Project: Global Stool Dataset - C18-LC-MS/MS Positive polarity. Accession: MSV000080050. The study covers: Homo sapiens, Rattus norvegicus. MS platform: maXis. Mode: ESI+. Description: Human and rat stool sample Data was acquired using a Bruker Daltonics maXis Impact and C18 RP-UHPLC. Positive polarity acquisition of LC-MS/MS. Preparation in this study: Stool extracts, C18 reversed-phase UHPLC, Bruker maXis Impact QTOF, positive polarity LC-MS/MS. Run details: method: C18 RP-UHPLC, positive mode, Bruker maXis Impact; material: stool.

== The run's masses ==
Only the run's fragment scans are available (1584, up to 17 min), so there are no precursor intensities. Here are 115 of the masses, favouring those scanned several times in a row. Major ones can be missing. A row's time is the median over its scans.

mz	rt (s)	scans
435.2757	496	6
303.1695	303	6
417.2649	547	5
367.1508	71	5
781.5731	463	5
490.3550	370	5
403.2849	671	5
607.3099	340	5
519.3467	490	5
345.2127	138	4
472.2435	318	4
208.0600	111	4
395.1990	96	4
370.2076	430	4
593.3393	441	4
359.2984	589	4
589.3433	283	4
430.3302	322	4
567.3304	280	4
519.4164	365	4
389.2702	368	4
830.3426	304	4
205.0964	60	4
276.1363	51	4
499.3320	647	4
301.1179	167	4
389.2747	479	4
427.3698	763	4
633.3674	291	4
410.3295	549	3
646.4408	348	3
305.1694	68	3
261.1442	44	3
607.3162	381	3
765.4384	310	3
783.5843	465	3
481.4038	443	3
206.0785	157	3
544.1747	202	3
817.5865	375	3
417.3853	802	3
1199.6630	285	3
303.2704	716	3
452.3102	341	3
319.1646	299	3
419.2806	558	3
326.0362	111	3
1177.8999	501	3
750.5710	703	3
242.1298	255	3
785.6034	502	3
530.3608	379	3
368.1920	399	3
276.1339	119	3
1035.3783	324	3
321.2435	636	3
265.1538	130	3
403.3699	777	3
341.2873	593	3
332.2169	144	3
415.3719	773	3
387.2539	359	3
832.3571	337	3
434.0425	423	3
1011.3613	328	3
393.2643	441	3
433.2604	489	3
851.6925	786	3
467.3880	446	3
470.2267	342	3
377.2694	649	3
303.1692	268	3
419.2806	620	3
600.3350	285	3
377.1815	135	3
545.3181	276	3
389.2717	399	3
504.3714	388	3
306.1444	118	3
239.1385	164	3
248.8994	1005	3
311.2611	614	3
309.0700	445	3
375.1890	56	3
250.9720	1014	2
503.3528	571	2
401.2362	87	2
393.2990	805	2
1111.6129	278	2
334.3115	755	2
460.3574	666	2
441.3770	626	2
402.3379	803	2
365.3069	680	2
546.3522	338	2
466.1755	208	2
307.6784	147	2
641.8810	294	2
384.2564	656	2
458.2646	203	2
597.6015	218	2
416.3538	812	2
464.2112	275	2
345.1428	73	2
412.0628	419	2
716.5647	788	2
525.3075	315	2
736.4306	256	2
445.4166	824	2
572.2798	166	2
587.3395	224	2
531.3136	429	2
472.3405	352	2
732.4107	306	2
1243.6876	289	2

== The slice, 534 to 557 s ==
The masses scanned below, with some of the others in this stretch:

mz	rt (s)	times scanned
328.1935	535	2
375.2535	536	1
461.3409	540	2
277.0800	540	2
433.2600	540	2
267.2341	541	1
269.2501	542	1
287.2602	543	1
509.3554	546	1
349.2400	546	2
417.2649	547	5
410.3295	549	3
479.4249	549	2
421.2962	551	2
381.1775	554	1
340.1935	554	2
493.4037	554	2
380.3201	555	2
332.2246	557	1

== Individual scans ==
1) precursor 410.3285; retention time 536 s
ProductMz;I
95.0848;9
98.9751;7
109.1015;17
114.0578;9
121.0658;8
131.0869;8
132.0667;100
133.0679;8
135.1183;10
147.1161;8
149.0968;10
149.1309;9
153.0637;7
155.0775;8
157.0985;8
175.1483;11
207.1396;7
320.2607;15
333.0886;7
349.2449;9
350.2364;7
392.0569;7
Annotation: Composition C24H44NO4+; not identified further. Confidence 0.96.
Structure candidates for C24H43NO4 [M+H]+, most likely first: 2-[[(Z)-nonadec-10-enoyl]amino]-5-oxopentanoic acid, CCCCCCCCC=CCCCCCCCCC(=O)NC(CCC=O)C(=O)O, p=0.23; something else, p=0.77
Assigned peaks: 320.2607: C20H34NO2+ loss of C4H10O2; 207.1396: C13H19O2+; 175.1483: C13H19+; 149.0968: C10H13O+; 147.1161: C11H15+; 135.1183: C10H15+; 132.0667: C5H10NO3+; 131.0869: C10H11+; 121.0658: C8H9O+; 109.1015: C8H13+; 95.0848: C7H11+

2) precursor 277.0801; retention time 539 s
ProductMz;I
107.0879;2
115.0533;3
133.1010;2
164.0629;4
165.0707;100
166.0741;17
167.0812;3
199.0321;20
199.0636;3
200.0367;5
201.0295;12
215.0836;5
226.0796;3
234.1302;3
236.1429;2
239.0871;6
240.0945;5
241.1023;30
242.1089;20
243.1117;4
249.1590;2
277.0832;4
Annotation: Tentatively (2-Chlorophenyl)diphenylmethanol, OC(c1ccccc1)(c1ccccc1)c1ccccc1Cl or a related isomer (C19H15ClO, [M+H-H2O]+). Confidence 0.52. Class: Triphenyl compounds.
Structure candidates for C19H15ClO [M+H-H2O]+, most likely first: (2-Chlorophenyl)diphenylmethanol, OC(c1ccccc1)(c1ccccc1)c1ccccc1Cl, p=0.43; something else, p=0.57
Assigned peaks: 241.1023: C19H13+ loss of HCl; 199.0321: C13H8Cl+ loss of C6H6; 165.0707: C13H9+

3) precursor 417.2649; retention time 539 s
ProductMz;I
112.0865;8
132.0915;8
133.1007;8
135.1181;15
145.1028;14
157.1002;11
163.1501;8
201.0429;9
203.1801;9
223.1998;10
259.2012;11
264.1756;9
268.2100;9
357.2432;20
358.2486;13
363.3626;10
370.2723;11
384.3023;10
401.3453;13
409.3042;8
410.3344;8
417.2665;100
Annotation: Ion formula probably C25H37O5+. This scan alone may not settle the call.

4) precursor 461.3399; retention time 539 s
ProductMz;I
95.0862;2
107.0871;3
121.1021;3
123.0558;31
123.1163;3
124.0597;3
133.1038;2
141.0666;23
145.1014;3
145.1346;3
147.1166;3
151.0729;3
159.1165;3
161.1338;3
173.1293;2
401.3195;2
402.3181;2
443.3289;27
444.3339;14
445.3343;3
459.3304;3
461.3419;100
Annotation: Composition C27H45N2O4+; not identified further. Confidence 0.99.
Assigned peaks: 461.3419: precursor; 443.3289: C27H43N2O3+ loss of H2O; 401.3195: C25H41N2O2+ loss of C2H4O2; 173.1293: C8H17N2O2+; 161.1338: C12H17+; 159.1165: C12H15+; 151.0729: C4H11N2O4+; 147.1166: C11H15+; 145.1346: C7H17N2O+; 145.1014: C11H13+; 141.0666: C6H9N2O2+; 123.1163: C9H15+; 123.0558: C6H7N2O+; 121.1021: C9H13+; 107.0871: C8H11+; 95.0862: C7H11+

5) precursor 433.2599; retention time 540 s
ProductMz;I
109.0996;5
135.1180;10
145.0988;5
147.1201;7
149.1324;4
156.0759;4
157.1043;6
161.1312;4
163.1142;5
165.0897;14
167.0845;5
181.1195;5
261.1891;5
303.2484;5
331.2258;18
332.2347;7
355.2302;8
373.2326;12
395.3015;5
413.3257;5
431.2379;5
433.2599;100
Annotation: Ion formula probably C23H38NaO6+. Confidence 0.52.
Assigned peaks: 433.2599: precursor; 355.2302: C23H31O3+; 181.1195: C9H18NaO2+; 165.0897: C8H14NaO2+; 149.1324: C11H17+; 135.1180: C10H15+

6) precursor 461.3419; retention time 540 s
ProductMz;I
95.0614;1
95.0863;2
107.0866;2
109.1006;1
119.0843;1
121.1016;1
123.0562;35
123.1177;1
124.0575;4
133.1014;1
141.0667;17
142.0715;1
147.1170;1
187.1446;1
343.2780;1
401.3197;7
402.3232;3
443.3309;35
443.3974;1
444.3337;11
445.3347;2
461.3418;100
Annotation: Composition C27H45N2O4+; not identified further. Confidence 0.99.
Assigned peaks: 461.3418: precursor; 443.3309: C27H43N2O3+ loss of H2O; 401.3197: C25H41N2O2+ loss of C2H4O2; 141.0667: C6H9N2O2+; 123.0562: C6H7N2O+; 107.0866: C8H11+; 95.0863: C7H11+

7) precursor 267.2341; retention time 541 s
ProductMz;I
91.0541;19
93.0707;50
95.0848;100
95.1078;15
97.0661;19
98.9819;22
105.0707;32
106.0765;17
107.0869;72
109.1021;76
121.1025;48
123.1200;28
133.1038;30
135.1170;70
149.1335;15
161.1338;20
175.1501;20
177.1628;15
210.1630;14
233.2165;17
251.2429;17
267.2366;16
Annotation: Composition C17H31O2+; not identified further. Confidence 1.00.
Assigned peaks: 149.1335: C11H17+; 135.1170: C10H15+; 121.1025: C9H13+; 109.1021: C8H13+; 107.0869: C8H11+; 105.0707: C8H9+; 97.0661: C6H9O+; 95.0848: C7H11+; 93.0707: C7H9+; 91.0541: C7H7+

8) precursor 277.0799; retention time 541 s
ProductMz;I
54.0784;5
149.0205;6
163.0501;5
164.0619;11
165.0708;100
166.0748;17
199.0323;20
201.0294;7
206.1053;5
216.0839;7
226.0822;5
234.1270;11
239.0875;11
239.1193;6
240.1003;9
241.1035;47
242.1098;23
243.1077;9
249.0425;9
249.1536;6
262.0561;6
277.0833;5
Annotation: Precursor loses HCl to 241.1035, C6H6 to 199.0323. Tentative formulas, best first: C19H14Cl+ 0.43.

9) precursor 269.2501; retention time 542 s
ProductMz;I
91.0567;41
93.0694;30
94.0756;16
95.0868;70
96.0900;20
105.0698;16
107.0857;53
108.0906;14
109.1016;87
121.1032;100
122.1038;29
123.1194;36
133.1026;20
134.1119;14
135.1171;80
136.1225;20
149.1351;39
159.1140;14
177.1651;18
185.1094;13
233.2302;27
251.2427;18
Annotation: Composition C17H33O2+; not identified further. This scan alone may not settle the call. Some main peaks are unassigned, so the spectrum may be mixed.

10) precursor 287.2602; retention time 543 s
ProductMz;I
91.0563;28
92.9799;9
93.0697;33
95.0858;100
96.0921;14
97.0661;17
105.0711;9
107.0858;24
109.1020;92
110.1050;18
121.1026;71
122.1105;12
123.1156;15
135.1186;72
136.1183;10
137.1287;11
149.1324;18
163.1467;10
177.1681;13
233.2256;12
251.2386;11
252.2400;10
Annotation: Likely formula C17H34O3 ([M+H]+, ion C17H35O3+). Confidence 0.89.
Assigned peaks: 251.2386: C17H31O+ loss of 2 H2O; 233.2256: C17H29+ loss of 3 H2O; 149.1324: C11H17+; 135.1186: C10H15+; 121.1026: C9H13+; 109.1020: C8H13+; 107.0858: C8H11+; 105.0711: C8H9+; 97.0661: C6H9O+; 95.0858: C7H11+; 93.0697: C7H9+

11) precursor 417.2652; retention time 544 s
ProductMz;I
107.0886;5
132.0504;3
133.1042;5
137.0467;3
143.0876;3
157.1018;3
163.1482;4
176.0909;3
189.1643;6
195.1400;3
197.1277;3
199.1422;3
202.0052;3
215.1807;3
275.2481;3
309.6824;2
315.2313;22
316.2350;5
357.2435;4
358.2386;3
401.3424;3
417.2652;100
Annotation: Ion formula probably C25H37O5+.

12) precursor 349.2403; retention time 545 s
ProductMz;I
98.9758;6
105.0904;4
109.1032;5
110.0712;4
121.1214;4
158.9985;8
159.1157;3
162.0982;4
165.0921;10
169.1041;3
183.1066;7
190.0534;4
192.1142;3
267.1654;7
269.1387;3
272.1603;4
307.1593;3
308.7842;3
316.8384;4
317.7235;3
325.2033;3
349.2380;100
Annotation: Ion formula probably C21H33O4+.

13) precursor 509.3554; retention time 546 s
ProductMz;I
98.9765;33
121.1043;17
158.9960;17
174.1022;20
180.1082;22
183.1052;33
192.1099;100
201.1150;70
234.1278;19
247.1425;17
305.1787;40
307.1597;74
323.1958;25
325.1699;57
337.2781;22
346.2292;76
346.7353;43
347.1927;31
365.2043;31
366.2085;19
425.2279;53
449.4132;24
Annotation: No confident match or formula.

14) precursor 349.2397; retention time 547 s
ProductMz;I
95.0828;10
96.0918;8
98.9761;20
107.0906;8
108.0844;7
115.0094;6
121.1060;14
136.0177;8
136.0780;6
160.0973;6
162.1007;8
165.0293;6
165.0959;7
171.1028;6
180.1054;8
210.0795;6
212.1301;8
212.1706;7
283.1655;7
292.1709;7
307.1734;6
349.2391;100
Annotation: Ion formula probably C21H33O4+. This scan alone may not settle the call.

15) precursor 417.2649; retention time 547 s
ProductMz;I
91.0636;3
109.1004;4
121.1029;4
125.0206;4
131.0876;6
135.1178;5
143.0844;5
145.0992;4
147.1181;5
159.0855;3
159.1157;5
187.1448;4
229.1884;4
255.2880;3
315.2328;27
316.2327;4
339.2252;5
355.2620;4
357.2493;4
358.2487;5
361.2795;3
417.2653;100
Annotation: Ion formula probably C25H37O5+. This scan alone may not settle the call.

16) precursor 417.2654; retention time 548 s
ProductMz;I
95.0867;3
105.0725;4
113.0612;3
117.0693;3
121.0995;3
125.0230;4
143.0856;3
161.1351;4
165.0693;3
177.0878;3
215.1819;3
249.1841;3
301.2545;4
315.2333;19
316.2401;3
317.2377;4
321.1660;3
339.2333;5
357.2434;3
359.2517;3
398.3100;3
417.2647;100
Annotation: Ion formula probably C25H37O5+.

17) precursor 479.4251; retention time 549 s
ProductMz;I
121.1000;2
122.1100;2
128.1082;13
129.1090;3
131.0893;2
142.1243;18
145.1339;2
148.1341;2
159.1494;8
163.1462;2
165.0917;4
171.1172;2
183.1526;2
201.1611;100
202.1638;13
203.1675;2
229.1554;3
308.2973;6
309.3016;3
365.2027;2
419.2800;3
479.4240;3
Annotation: Ion formula probably C29H55N2O3+. Confidence 0.72.
Assigned peaks: 479.4240: precursor; 308.2973: C20H38NO+; 201.1611: C10H21N2O2+; 165.0917: C10H13O2+; 159.1494: C8H19N2O+; 142.1243: C8H16NO+; 128.1082: C7H14NO+

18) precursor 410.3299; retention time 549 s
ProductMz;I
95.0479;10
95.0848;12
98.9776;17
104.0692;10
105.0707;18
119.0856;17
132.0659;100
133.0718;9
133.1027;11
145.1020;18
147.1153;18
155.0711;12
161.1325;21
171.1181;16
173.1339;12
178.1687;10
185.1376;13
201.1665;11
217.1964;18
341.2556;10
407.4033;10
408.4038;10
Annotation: Ion formula probably C24H44NO4+. Confidence 0.54.
Assigned peaks: 217.1964: C16H25+; 173.1339: C13H17+; 171.1181: C13H15+; 161.1325: C12H17+; 155.0711: C8H11O3+; 145.1020: C11H13+; 133.1027: C10H13+; 132.0659: C5H10NO3+; 119.0856: C9H11+; 105.0707: C8H9+; 95.0848: C7H11+

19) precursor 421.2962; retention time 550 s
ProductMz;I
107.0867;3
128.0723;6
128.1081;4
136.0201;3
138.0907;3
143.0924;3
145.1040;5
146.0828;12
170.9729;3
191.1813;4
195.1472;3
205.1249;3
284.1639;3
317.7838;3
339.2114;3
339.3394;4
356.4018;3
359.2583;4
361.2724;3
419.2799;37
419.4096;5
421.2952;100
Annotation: Small ions: 143.0924 C5H11N4O+, 128.0723 C6H10NO2+, 107.0867 C8H11+.

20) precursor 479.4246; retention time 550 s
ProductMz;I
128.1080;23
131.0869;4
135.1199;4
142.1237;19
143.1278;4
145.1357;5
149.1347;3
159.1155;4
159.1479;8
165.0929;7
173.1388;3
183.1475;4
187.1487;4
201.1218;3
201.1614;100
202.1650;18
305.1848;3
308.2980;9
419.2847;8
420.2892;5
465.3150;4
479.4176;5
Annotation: Tentative formulas, best first: C29H55N2O3+ 0.33.

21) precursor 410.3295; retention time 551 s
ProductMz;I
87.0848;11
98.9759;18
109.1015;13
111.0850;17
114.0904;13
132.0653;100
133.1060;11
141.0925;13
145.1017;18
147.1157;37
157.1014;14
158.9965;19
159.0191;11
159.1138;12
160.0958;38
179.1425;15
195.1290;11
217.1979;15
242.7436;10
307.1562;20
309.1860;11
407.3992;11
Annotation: Ion formula probably C24H44NO4+.

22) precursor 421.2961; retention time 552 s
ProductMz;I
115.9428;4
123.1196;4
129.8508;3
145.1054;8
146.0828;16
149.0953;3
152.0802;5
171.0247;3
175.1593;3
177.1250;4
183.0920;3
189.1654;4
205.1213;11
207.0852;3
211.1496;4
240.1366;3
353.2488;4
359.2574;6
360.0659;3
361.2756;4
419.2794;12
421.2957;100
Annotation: Precursor loses C2H4O2 to 361.2756.

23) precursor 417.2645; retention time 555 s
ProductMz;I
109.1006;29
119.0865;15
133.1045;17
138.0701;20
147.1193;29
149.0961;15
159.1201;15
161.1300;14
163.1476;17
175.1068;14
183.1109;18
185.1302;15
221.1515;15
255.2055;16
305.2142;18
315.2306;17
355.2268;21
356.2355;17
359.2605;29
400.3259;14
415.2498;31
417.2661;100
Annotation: Ion formula probably C25H37O5+. This scan alone may not settle the call.

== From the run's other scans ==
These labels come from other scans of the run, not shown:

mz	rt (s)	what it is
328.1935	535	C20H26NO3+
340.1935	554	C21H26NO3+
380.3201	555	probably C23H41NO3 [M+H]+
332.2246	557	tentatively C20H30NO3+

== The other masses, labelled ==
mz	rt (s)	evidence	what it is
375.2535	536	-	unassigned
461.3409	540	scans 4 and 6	C27H45N2O4+
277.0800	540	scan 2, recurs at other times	tentatively (2-Chlorophenyl)diphenylmethanol or an isomer, C19H15ClO [M+H-H2O]+ (perhaps background, or a peak's tail)
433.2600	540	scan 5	tentatively C23H38NaO6+
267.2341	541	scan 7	C17H31O2+
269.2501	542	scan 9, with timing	probably [M+H-H2O]+ of the molecule that gives 287.2602 (C17H34O3)
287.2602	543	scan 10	probably C17H34O3 [M+H]+
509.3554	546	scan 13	unassigned
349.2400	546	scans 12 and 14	tentatively C21H33O4+
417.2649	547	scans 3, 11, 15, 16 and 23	tentatively C25H37O5+
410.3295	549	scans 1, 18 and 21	C24H44NO4+
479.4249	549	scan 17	tentatively C29H55N2O3+
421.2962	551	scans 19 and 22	unassigned
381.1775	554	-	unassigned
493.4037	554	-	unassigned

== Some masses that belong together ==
- At 543 s, 2 masses probably come from one molecule, C17H34O3: 287.2602 [M+H]+ and 269.2501 [M+H-H2O]+.